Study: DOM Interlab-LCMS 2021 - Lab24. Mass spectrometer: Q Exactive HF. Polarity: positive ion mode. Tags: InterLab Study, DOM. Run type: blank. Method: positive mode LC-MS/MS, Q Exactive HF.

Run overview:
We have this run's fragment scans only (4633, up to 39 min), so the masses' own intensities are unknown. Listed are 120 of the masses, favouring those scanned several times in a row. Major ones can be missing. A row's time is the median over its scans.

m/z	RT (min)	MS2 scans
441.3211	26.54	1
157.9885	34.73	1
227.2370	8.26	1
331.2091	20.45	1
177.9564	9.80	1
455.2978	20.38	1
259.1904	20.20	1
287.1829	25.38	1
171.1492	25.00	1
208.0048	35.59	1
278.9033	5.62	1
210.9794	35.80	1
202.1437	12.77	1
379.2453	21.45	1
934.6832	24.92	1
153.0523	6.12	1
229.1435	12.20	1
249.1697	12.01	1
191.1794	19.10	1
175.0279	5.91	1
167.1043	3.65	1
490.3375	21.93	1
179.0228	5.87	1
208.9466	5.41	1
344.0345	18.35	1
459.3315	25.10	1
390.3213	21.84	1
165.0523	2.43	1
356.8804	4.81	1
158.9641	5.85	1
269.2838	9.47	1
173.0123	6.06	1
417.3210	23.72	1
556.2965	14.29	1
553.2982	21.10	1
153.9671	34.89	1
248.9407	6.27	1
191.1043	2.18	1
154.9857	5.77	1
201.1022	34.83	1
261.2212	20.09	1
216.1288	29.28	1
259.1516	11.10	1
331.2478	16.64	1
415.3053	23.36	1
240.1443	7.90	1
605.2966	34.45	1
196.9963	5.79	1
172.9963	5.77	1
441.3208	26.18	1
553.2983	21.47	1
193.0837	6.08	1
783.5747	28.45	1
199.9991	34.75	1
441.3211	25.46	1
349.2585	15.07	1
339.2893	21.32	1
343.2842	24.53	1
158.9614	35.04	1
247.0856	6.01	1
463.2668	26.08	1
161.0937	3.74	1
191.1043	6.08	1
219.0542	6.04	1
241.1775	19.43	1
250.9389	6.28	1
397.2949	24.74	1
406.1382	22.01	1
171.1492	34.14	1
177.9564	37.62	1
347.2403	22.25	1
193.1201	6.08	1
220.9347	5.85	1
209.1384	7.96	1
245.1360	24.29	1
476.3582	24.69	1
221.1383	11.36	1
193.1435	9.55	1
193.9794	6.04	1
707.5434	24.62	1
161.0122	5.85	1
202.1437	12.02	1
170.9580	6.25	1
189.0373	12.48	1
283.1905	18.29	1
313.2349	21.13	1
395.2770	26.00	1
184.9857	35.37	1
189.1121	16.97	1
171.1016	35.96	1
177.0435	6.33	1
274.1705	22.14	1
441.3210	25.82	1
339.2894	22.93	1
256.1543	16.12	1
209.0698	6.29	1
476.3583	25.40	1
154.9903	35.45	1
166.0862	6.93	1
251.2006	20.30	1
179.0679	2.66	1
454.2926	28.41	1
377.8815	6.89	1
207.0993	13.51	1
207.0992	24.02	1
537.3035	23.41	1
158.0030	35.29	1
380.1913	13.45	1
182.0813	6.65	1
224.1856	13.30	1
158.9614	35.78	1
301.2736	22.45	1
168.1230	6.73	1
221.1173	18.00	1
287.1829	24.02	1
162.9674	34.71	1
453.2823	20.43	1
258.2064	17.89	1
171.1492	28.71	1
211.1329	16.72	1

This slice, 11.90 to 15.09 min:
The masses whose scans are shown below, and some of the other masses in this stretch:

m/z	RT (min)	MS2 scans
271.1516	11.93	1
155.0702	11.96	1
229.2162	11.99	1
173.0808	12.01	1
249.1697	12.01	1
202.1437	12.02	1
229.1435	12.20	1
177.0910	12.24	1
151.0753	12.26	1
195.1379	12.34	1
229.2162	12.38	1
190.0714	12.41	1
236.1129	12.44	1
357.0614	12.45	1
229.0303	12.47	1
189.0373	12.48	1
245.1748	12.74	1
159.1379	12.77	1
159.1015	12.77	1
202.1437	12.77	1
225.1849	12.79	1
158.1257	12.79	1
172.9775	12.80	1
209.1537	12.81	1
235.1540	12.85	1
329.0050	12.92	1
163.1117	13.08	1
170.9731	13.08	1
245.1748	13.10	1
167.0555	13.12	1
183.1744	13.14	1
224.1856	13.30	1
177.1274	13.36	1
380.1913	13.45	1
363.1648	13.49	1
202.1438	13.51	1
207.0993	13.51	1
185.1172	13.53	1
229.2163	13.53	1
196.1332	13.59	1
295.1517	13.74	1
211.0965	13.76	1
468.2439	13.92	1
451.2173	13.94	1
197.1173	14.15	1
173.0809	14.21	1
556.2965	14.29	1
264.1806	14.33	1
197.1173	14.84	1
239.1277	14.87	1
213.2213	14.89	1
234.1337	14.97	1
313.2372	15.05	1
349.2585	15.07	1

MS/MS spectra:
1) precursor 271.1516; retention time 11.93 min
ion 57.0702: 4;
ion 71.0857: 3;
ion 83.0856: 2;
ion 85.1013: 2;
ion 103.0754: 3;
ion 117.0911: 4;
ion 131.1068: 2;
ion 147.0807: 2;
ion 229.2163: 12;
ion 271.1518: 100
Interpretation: Ion C12H24NaO5+, likely [M+Na]+ of C12H24O5; structure open. Confidence 0.91. Likely class: Organooxygen compounds. Another ion of the same compound would help confirm this.
Peaks: 57.0702 = C4H9+; 71.0857 = C5H11+; 83.0856 = C6H11+ (loss of C6H13NaO5); 85.1013 = C6H13+ (loss of C6H11NaO5); 103.0754 = C5H11O2+ (loss of C7H13NaO3); 117.0911 = C6H13O2+ (loss of C6H11NaO3); 131.1068 = C7H15O2+ (loss of C5H9NaO3); 147.0807 = C10H11O+; 271.1518 = C12H24NaO5+ precursor

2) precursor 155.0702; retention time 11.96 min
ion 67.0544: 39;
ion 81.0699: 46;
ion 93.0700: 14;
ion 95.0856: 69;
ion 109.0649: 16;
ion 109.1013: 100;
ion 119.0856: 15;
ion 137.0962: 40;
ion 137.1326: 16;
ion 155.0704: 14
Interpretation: Ion C8H11O3+, likely [M+H]+ of C8H10O3; structure open. Confidence 0.78.
Peaks: 67.0544 = C5H7+ (loss of C3H4O3); 81.0699 = C6H9+ (loss of C2H2O3); 93.0700 = C7H9+ (loss of CH2O3); 109.0649 = C7H9O+ (loss of CH2O2); 155.0704 = C8H11O3+ precursor

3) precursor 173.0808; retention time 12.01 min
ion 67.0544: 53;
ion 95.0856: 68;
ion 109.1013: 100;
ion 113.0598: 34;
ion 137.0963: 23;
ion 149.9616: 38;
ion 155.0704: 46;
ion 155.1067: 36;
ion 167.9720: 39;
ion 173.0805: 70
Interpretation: The ion is C8H13O4+. Confidence 0.99.
Peaks: 67.0544 = C5H7+ (loss of C3H6O4); 95.0856 = C7H11+ (loss of CH2O4); 113.0598 = C6H9O2+ (loss of C2H4O2); 155.0704 = C8H11O3+ (loss of H2O); 173.0805 = C8H13O4+ precursor

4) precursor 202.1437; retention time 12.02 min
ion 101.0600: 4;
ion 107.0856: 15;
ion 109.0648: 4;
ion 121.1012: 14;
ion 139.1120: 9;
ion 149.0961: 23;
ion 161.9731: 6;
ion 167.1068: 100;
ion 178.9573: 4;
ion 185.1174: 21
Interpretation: Ion C10H20NO3+, likely [M+NH4]+ of C10H16O3; structure open. Confidence 0.97. Likely class: Lactones.
Structure candidates for C10H16O3 [M+NH4]+, most likely first: CC(=O)CCCCC1CCC(=O)O1 (in silico) (0.17); CC(=O)CCC1CC(=O)OC1(C)C (0.03); 6,6-dimethyl-5-(2-oxopropyl)oxan-2-one, CC(=O)CC1CCC(=O)OC1(C)C (0.03); not listed (0.77)
Peaks: 101.0600 = C5H9O2+ (loss of C5H11NO); 107.0856 = C8H11+; 109.0648 = C7H9O+; 121.1012 = C9H13+; 139.1120 = C9H15O+ (loss of CH5NO2); 149.0961 = C10H13O+ (loss of 2 H2O + NH3); 167.1068 = C10H15O2+ (loss of H2O + NH3); 185.1174 = C10H17O3+ (loss of NH3)

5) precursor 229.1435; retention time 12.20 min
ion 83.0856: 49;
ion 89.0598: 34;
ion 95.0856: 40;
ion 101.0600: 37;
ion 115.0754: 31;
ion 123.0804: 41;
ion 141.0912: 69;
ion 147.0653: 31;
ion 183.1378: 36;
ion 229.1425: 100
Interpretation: Ion C12H21O4+, likely [M+H]+ of C12H20O4; structure open. Confidence 0.84.
Peaks: 83.0856 = C6H11+ (loss of C6H10O4); 89.0598 = C4H9O2+ (loss of C8H12O2); 95.0856 = C7H11+ (loss of C5H10O4); 101.0600 = C5H9O2+ (loss of C7H12O2); 115.0754 = C6H11O2+ (loss of C6H10O2); 123.0804 = C8H11O+ (loss of C4H10O3); 141.0912 = C8H13O2+ (loss of C4H8O2); 147.0653 = C6H11O4+ (loss of C6H10); 183.1378 = C11H19O2+ (loss of CH2O2); 229.1425 = C12H21O4+ precursor

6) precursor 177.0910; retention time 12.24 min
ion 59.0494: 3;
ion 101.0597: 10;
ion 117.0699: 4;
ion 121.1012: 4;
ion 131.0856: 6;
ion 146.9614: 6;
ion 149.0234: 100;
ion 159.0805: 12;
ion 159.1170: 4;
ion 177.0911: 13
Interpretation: The ion is C11H13O2+. Much of the strong signal is not assigned to this ion.

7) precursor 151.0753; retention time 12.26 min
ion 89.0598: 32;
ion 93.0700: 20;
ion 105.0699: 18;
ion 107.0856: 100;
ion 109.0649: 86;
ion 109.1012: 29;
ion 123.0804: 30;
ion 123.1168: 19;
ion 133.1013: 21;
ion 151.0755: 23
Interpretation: Ion C9H11O2+, likely [M+H]+ of C9H10O2; structure open. Confidence 0.80.
Peaks: 93.0700 = C7H9+ (loss of C2H2O2); 105.0699 = C8H9+ (loss of CH2O2); 107.0856 = C8H11+ (loss of CO2); 109.0649 = C7H9O+ (loss of C2H2O); 123.0804 = C8H11O+ (loss of CO); 151.0755 = C9H11O2+ precursor

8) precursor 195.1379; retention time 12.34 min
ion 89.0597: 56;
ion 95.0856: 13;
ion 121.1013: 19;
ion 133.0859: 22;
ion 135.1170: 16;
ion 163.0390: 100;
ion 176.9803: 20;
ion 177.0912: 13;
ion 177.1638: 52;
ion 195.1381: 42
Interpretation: Ion C12H19O2+, likely [M+H]+ of C12H18O2; structure open.

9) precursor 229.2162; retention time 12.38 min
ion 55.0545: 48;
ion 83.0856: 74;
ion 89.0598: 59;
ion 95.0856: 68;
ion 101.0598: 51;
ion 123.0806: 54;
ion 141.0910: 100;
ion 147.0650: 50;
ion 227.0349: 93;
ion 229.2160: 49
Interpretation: Ion C14H29O2+, likely [M+H]+ of C14H28O2; structure open. Confidence 0.94.
Peaks: 55.0545 = C4H7+ (loss of C10H22O2); 83.0856 = C6H11+ (loss of C8H18O2); 95.0856 = C7H11+; 101.0598 = C5H9O2+ (loss of C9H20); 229.2160 = C14H29O2+ precursor

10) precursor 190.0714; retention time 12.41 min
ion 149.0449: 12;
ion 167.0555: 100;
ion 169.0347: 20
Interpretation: Likely siloxane background ion. Confidence 0.95.

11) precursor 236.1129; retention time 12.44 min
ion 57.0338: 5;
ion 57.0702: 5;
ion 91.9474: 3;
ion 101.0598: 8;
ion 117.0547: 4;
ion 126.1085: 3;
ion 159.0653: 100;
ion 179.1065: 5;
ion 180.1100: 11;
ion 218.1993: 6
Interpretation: [M+NH4]+ of C9H14O6; a weak lead is triacetin, CC(=O)OCC(COC(C)=O)OC(C)=O or something close to it. Confidence 0.62.
Structure candidates for C9H14O6 [M+NH4]+, most likely first: triacetin, CC(=O)OCC(COC(C)=O)OC(C)=O (0.38); 1,1-diacetyloxypropan-2-yl acetate, CC(=O)OC(C)C(OC(C)=O)OC(C)=O (0.08); not listed (0.54)
Peaks: 57.0338 = C3H5O+ (loss of C6H13NO5); 57.0702 = C4H9+ (loss of C5H9NO6); 101.0598 = C5H9O2+ (loss of C4H9NO4); 117.0547 = C5H9O3+ (loss of C4H9NO3); 159.0653 = C7H11O4+ (loss of C2H7NO2)

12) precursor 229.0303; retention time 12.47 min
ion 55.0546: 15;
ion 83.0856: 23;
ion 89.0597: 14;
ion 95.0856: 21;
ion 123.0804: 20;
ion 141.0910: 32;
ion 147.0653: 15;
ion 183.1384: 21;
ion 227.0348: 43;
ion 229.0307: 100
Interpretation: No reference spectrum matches. Formula: undetermined. Low-mass fragments fit 89.0597 C4H9O2+. Often a marker: 89.0597 (polyethylene glycol unit); isomers are possible.

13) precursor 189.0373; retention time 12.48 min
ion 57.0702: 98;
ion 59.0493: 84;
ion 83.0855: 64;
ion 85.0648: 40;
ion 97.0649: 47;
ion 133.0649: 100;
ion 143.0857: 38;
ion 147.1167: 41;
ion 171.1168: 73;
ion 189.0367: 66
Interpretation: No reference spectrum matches. Candidate ion formulas, none certain: C11H9OS+ 0.27. Low-mass fragments fit 59.0493 C3H7O+.

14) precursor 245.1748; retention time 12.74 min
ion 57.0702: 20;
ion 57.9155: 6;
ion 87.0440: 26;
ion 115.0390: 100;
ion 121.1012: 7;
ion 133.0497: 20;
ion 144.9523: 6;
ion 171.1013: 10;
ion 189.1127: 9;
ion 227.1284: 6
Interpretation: Ion C13H25O4+, likely [M+H]+ of C13H24O4; structure open. Confidence 0.78. Likely class: Fatty Acyls.
Peaks: 57.0702 = C4H9+ (loss of C9H16O4); 87.0440 = C4H7O2+ (loss of C9H18O2); 115.0390 = C5H7O3+ (loss of C8H18O); 121.1012 = C9H13+; 133.0497 = C5H9O4+ (loss of C8H16); 171.1013 = C9H15O3+ (loss of C4H10O); 189.1127 = C9H17O4+ (loss of C4H8)

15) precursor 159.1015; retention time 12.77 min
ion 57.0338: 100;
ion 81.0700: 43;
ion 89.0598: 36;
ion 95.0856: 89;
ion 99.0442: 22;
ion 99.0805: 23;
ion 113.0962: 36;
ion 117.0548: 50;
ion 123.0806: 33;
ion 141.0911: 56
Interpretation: Ion C8H15O3+, likely [M+H]+ of C8H14O3; structure open. Confidence 0.94.
Peaks: 57.0338 = C3H5O+ (loss of C5H10O2); 81.0700 = C6H9+ (loss of C2H6O3); 89.0598 = C4H9O2+ (loss of C4H6O); 95.0856 = C7H11+ (loss of CH2O2 + H2O); 99.0442 = C5H7O2+ (loss of C3H8O); 99.0805 = C6H11O+ (loss of C2H4O2); 113.0962 = C7H13O+ (loss of CH2O2); 117.0548 = C5H9O3+ (loss of C3H6); 123.0806 = C8H11O+ (loss of 2 H2O); 141.0911 = C8H13O2+ (loss of H2O)

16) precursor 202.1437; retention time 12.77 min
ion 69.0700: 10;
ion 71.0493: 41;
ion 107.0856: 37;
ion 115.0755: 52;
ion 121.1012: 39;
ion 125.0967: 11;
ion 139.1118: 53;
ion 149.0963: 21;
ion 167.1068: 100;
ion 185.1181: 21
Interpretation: Ion C10H20NO3+, likely [M+NH4]+ of C10H16O3; structure open. Confidence 0.92.
Peaks: 69.0700 = C5H9+ (loss of C5H11NO3); 71.0493 = C4H7O+ (loss of C6H13NO2); 107.0856 = C8H11+; 115.0755 = C6H11O2+ (loss of C4H9NO); 121.1012 = C9H13+; 125.0967 = C8H13O+ (loss of C2H7NO2); 139.1118 = C9H15O+ (loss of CH5NO2); 149.0963 = C10H13O+ (loss of 2 H2O + NH3); 167.1068 = C10H15O2+ (loss of H2O + NH3); 185.1181 = C10H17O3+ (loss of NH3)

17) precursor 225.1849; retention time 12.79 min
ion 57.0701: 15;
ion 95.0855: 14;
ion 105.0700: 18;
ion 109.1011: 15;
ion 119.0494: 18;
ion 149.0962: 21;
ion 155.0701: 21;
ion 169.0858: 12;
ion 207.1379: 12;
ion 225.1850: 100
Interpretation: The ion is C14H25O2+. Confidence 0.96.
Peaks: 57.0701 = C4H9+ (loss of C10H16O2); 95.0855 = C7H11+ (loss of C7H14O2); 105.0700 = C8H9+; 109.1011 = C8H13+ (loss of C6H12O2); 225.1850 = C14H25O2+ precursor

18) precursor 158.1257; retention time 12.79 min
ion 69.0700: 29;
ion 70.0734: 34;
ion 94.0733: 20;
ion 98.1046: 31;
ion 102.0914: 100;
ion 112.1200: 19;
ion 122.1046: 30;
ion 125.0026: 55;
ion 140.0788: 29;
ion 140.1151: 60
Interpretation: The ion is C9H17O2+. The selected precursor is its M+1 isotope peak.

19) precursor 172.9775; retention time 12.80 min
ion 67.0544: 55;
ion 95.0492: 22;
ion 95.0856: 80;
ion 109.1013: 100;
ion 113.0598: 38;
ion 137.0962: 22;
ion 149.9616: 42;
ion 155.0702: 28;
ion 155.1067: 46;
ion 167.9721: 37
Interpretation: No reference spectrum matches. Formula: undetermined.

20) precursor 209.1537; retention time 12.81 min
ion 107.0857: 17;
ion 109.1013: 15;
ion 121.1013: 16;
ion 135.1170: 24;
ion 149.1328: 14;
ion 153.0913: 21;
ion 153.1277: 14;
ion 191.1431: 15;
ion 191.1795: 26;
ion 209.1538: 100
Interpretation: The ion is C13H21O2+. Confidence 1.00.
Peaks: 107.0857 = C8H11+ (loss of C5H10O2); 109.1013 = C8H13+ (loss of C5H8O2); 121.1013 = C9H13+ (loss of C4H8O2); 135.1170 = C10H15+ (loss of C3H6O2); 149.1328 = C11H17+ (loss of C2H4O2); 153.0913 = C9H13O2+ (loss of C4H8); 153.1277 = C10H17O+ (loss of C3H4O); 191.1431 = C13H19O+ (loss of H2O); 209.1538 = C13H21O2+ precursor

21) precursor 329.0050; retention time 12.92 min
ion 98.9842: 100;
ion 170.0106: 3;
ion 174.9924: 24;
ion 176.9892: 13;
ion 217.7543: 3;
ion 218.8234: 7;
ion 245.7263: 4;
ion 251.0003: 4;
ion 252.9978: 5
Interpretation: Best ion formula, uncertain: C9H19Cl3O4P+. Confidence 0.83. Likely class: Organic phosphoric acids and derivatives. The selected precursor is its M+2 isotope peak.

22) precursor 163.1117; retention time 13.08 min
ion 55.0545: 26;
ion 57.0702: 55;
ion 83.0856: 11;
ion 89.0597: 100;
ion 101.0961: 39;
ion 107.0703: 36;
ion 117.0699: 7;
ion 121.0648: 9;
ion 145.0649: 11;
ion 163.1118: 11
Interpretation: The ion is C11H15O+.

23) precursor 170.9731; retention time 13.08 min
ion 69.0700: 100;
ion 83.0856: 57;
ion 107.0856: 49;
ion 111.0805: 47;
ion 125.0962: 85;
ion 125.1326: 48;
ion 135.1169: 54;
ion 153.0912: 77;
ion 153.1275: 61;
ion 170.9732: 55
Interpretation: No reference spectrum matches. Formula: undetermined.

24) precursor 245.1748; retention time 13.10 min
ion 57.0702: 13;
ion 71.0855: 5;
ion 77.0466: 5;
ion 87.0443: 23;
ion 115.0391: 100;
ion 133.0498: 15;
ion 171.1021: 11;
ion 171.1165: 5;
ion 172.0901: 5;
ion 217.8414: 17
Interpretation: Ion C13H25O4+, likely [M+H]+ of C13H24O4; structure open. Confidence 0.78. Likely class: Fatty Acyls.
Peaks: 57.0702 = C4H9+ (loss of C9H16O4); 71.0855 = C5H11+ (loss of C8H14O4); 87.0443 = C4H7O2+ (loss of C9H18O2); 115.0391 = C5H7O3+ (loss of C8H18O); 133.0498 = C5H9O4+ (loss of C8H16); 171.1021 = C9H15O3+ (loss of C4H10O)

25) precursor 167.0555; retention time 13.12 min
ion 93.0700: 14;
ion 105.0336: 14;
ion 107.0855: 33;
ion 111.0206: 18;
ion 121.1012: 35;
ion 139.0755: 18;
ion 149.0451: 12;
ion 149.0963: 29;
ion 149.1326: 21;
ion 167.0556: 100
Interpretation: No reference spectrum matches. Formula: undetermined. Precursor loses H2O to 149.0451.

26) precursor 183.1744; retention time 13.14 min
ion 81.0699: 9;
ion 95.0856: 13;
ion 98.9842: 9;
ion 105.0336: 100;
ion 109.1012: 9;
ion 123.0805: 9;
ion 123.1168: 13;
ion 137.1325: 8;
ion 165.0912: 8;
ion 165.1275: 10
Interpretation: Ion C12H23O+, likely [M+H]+ of C12H22O; structure open. Much of the strong signal is not assigned to this ion.

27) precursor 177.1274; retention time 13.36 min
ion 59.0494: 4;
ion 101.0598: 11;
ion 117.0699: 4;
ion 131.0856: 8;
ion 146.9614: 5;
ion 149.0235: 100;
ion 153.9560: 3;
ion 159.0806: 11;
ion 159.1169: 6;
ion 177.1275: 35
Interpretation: Best ion formula, uncertain: C12H17O+. Another ion of the same compound would help confirm this. Much of the strong signal is not assigned to this ion.

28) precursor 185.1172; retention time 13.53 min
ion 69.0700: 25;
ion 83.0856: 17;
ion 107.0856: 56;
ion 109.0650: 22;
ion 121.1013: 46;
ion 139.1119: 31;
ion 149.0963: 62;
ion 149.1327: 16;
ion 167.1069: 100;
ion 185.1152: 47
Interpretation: Ion C10H17O3+, likely [M+H]+ of C10H16O3; structure open. Confidence 0.83.
Peaks: 69.0700 = C5H9+ (loss of C5H8O3); 83.0856 = C6H11+ (loss of C4H6O3); 107.0856 = C8H11+ (loss of C2H6O3); 109.0650 = C7H9O+ (loss of C3H8O2); 121.1013 = C9H13+ (loss of CH2O2 + H2O); 139.1119 = C9H15O+ (loss of CH2O2); 149.0963 = C10H13O+ (loss of 2 H2O); 167.1069 = C10H15O2+ (loss of H2O); 185.1152 = C10H17O3+ precursor

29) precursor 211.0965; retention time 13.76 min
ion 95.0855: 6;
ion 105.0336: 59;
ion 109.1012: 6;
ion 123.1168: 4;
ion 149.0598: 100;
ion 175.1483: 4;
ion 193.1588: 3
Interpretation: The ion is C11H15O4+. Confidence 1.00. Likely class: Benzene and substituted derivatives.
Peaks: 95.0855 = C7H11+ (loss of C4H4O4); 105.0336 = C7H5O+ (loss of C4H10O3); 109.1012 = C8H13+ (loss of C3H2O4); 149.0598 = C9H9O2+ (loss of C2H6O2)

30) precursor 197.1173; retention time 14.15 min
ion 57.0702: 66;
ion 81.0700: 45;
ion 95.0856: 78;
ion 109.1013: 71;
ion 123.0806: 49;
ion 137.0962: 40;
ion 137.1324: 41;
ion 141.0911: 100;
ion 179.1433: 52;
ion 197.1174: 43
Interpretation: Ion C11H17O3+, likely [M+H]+ of C11H16O3; structure open. Confidence 0.82.
Peaks: 57.0702 = C4H9+ (loss of C7H8O3); 81.0700 = C6H9+ (loss of C5H8O3); 95.0856 = C7H11+ (loss of C4H6O3); 109.1013 = C8H13+ (loss of C3H4O3); 123.0806 = C8H11O+ (loss of C3H6O2); 137.0962 = C9H13O+ (loss of C2H4O2); 141.0911 = C8H13O2+ (loss of C3H4O); 197.1174 = C11H17O3+ precursor

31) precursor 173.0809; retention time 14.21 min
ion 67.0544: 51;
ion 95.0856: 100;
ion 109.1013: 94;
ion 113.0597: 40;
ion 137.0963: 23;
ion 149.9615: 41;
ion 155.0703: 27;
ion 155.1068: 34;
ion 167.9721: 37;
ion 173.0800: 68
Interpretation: The ion is C8H13O4+. May be an in-source fragment. Confidence 0.99.
Peaks: 67.0544 = C5H7+ (loss of C3H6O4); 95.0856 = C7H11+ (loss of CH2O4); 113.0597 = C6H9O2+ (loss of C2H4O2); 155.0703 = C8H11O3+ (loss of H2O); 173.0800 = C8H13O4+ precursor

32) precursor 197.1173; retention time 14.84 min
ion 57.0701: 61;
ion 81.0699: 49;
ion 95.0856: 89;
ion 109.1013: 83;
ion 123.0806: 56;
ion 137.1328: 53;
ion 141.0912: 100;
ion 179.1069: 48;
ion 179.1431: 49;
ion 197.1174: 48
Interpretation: The ion is C11H17O3+. Confidence 1.00.
Peaks: 57.0701 = C4H9+ (loss of C7H8O3); 81.0699 = C6H9+ (loss of C5H8O3); 95.0856 = C7H11+ (loss of C4H6O3); 109.1013 = C8H13+ (loss of C3H4O3); 123.0806 = C8H11O+ (loss of C3H6O2); 141.0912 = C8H13O2+ (loss of C3H4O); 179.1069 = C11H15O2+ (loss of H2O); 197.1174 = C11H17O3+ precursor

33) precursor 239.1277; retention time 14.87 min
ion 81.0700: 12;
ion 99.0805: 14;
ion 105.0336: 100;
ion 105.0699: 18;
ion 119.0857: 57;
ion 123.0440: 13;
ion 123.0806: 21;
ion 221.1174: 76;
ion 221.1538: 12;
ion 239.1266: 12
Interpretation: Ion C13H19O4+, likely [M+H]+ of C13H18O4; structure open. Confidence 0.99.
Peaks: 81.0700 = C6H9+ (loss of C7H10O4); 99.0805 = C6H11O+ (loss of C7H8O3); 105.0336 = C7H5O+ (loss of C6H14O3); 105.0699 = C8H9+ (loss of C5H10O4); 119.0857 = C9H11+ (loss of C4H8O4); 123.0440 = C7H7O2+ (loss of C6H12O2); 123.0806 = C8H11O+ (loss of C5H8O3); 221.1174 = C13H17O3+ (loss of H2O); 239.1266 = C13H19O4+ precursor

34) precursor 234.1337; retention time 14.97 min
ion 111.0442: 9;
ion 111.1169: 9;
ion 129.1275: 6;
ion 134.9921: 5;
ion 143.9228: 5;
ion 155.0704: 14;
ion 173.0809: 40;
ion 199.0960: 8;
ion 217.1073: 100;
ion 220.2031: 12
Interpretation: [M+NH4]+ of C10H16O5: Lactone G (AA-DEG), O=C1CCCCC(=O)OCCOCCO1, or an isomer much like it. Confidence 0.91.
Structure candidates for C10H16O5 [M+NH4]+, most likely first: Lactone G (AA-DEG), O=C1CCCCC(=O)OCCOCCO1 (0.44); not listed (0.56)
Peaks: 111.0442 = C6H7O2+; 111.1169 = C8H15+ (loss of C2H5NO5); 129.1275 = C8H17O+ (loss of C2H3NO4); 155.0704 = C8H11O3+; 173.0809 = C8H13O4+ (loss of C2H7NO); 199.0960 = C10H15O4+ (loss of H2O + NH3); 217.1073 = C10H17O5+ (loss of NH3)

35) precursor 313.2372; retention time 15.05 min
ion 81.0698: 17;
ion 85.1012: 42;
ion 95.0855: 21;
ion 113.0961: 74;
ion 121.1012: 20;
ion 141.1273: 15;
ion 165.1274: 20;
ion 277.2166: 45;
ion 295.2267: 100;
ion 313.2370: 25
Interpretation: The ion is C18H33O4+. Confidence 0.99.
Peaks: 81.0698 = C6H9+; 85.1012 = C6H13+; 95.0855 = C7H11+; 113.0961 = C7H13O+; 121.1012 = C9H13+ (loss of C9H20O4); 141.1273 = C9H17O+ (loss of C9H16O3); 165.1274 = C11H17O+ (loss of C7H16O3); 277.2166 = C18H29O2+ (loss of 2 H2O); 295.2267 = C18H31O3+ (loss of H2O); 313.2370 = C18H33O4+ precursor

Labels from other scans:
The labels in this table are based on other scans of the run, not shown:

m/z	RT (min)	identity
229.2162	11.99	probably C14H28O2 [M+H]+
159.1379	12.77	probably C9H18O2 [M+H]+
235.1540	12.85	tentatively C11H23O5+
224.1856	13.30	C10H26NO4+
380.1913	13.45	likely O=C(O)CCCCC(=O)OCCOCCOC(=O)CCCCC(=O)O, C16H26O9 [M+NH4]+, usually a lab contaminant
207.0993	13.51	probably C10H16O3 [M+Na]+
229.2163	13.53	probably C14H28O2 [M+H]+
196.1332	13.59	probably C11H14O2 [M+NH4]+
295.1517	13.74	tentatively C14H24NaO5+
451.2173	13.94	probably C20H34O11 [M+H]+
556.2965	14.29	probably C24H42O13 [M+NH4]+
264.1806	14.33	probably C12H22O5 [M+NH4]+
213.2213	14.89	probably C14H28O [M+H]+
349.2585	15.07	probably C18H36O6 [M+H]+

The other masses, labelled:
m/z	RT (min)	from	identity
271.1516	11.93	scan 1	probably C12H24O5 [M+Na]+
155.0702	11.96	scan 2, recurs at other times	probably C8H10O3 [M+H]+ (perhaps background, or a peak's tail)
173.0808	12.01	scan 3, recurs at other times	C8H13O4+ (perhaps background, or a peak's tail)
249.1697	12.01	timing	probably [M+H]+ of the molecule that gives 271.1516 (C12H24O5)
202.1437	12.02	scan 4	probably C10H16O3 [M+NH4]+
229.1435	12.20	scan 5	probably C12H20O4 [M+H]+
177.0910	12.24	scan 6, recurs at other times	probably C11H13O2+ (the spectrum may be mixed) (perhaps background, or a peak's tail)
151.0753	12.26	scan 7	probably C9H10O2 [M+H]+
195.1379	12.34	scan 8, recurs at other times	probably C12H18O2 [M+H]+ (perhaps background, or a peak's tail)
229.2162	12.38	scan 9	probably C14H28O2 [M+H]+
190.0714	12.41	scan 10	probably a siloxane background ion
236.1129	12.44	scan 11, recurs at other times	tentatively triacetin or an isomer, C9H14O6 [M+NH4]+ (perhaps background, or a peak's tail)
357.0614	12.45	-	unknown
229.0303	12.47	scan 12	unknown
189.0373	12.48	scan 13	unknown
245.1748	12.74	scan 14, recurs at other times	probably C13H24O4 [M+H]+ (perhaps background, or a peak's tail)
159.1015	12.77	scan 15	probably C8H14O3 [M+H]+
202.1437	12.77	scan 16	probably C10H16O3 [M+NH4]+
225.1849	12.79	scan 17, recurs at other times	C14H25O2+ (perhaps background, or a peak's tail)
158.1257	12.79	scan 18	perhaps an isotope peak of C9H17O2+
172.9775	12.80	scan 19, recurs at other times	unknown (perhaps background, or a peak's tail)
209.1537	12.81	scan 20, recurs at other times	C13H21O2+ (perhaps background, or a peak's tail)
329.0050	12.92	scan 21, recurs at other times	perhaps an isotope peak of C9H19Cl3O4P+ (perhaps background, or a peak's tail)
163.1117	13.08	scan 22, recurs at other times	probably C11H15O+ (perhaps background, or a peak's tail)
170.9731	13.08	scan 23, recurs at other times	unknown (perhaps background, or a peak's tail)
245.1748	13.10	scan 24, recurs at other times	probably C13H24O4 [M+H]+ (perhaps background, or a peak's tail)
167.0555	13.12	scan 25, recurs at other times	unknown (perhaps background, or a peak's tail)
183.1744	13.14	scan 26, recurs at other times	probably C12H22O [M+H]+ (the spectrum may be mixed) (perhaps background, or a peak's tail)
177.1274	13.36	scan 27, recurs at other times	tentatively C12H17O+ (the spectrum may be mixed) (perhaps background, or a peak's tail)
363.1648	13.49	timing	probably [M+H]+ of the molecule that gives 380.1913 (likely O=C(O)CCCCC(=O)OCCOCCOC(=O)CCCCC(=O)O), usually a lab contaminant
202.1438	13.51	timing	probably [M+NH4]+ of the molecule that gives 207.0993 (C10H16O3)
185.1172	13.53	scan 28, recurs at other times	probably C10H16O3 [M+H]+ (perhaps background, or a peak's tail)
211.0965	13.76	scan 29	C11H15O4+
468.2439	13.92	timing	probably [M+NH4]+ of the molecule that gives 451.2173 (C20H34O11)
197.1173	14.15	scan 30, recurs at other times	probably C11H16O3 [M+H]+ (perhaps background, or a peak's tail)
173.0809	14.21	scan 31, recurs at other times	C8H13O4+ (perhaps background, or a peak's tail)
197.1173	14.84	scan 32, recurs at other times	C11H17O3+ (perhaps background, or a peak's tail)
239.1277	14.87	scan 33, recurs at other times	probably C13H18O4 [M+H]+ (perhaps background, or a peak's tail)
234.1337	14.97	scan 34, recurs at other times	Lactone G (AA-DEG) or an isomer, C10H16O5 [M+NH4]+, usually a lab contaminant (perhaps background, or a peak's tail)
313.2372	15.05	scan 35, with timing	probably [M+H-2H2O]+ of the molecule that gives 349.2585 (C18H36O6)

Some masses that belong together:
- At 11.93 min, 2 masses probably come from one molecule, C12H24O5: 271.1516 [M+Na]+ and 249.1697 [M+H]+.
- At 13.45 min, 2 masses probably come from one molecule, likely O=C(O)CCCCC(=O)OCCOCCOC(=O)CCCCC(=O)O (C16H26O9), usually a lab contaminant: 380.1913 [M+NH4]+ and 363.1648 [M+H]+.
- At 13.51 min, 2 masses probably come from one molecule, C10H16O3: 207.0993 [M+Na]+ and 202.1438 [M+NH4]+.
- At 13.94 min, 2 masses probably come from one molecule, C20H34O11: 451.2173 [M+H]+ and 468.2439 [M+NH4]+.
- At 15.07 min, 2 masses probably come from one molecule, C18H36O6: 349.2585 [M+H]+ and 313.2372 [M+H-2H2O]+.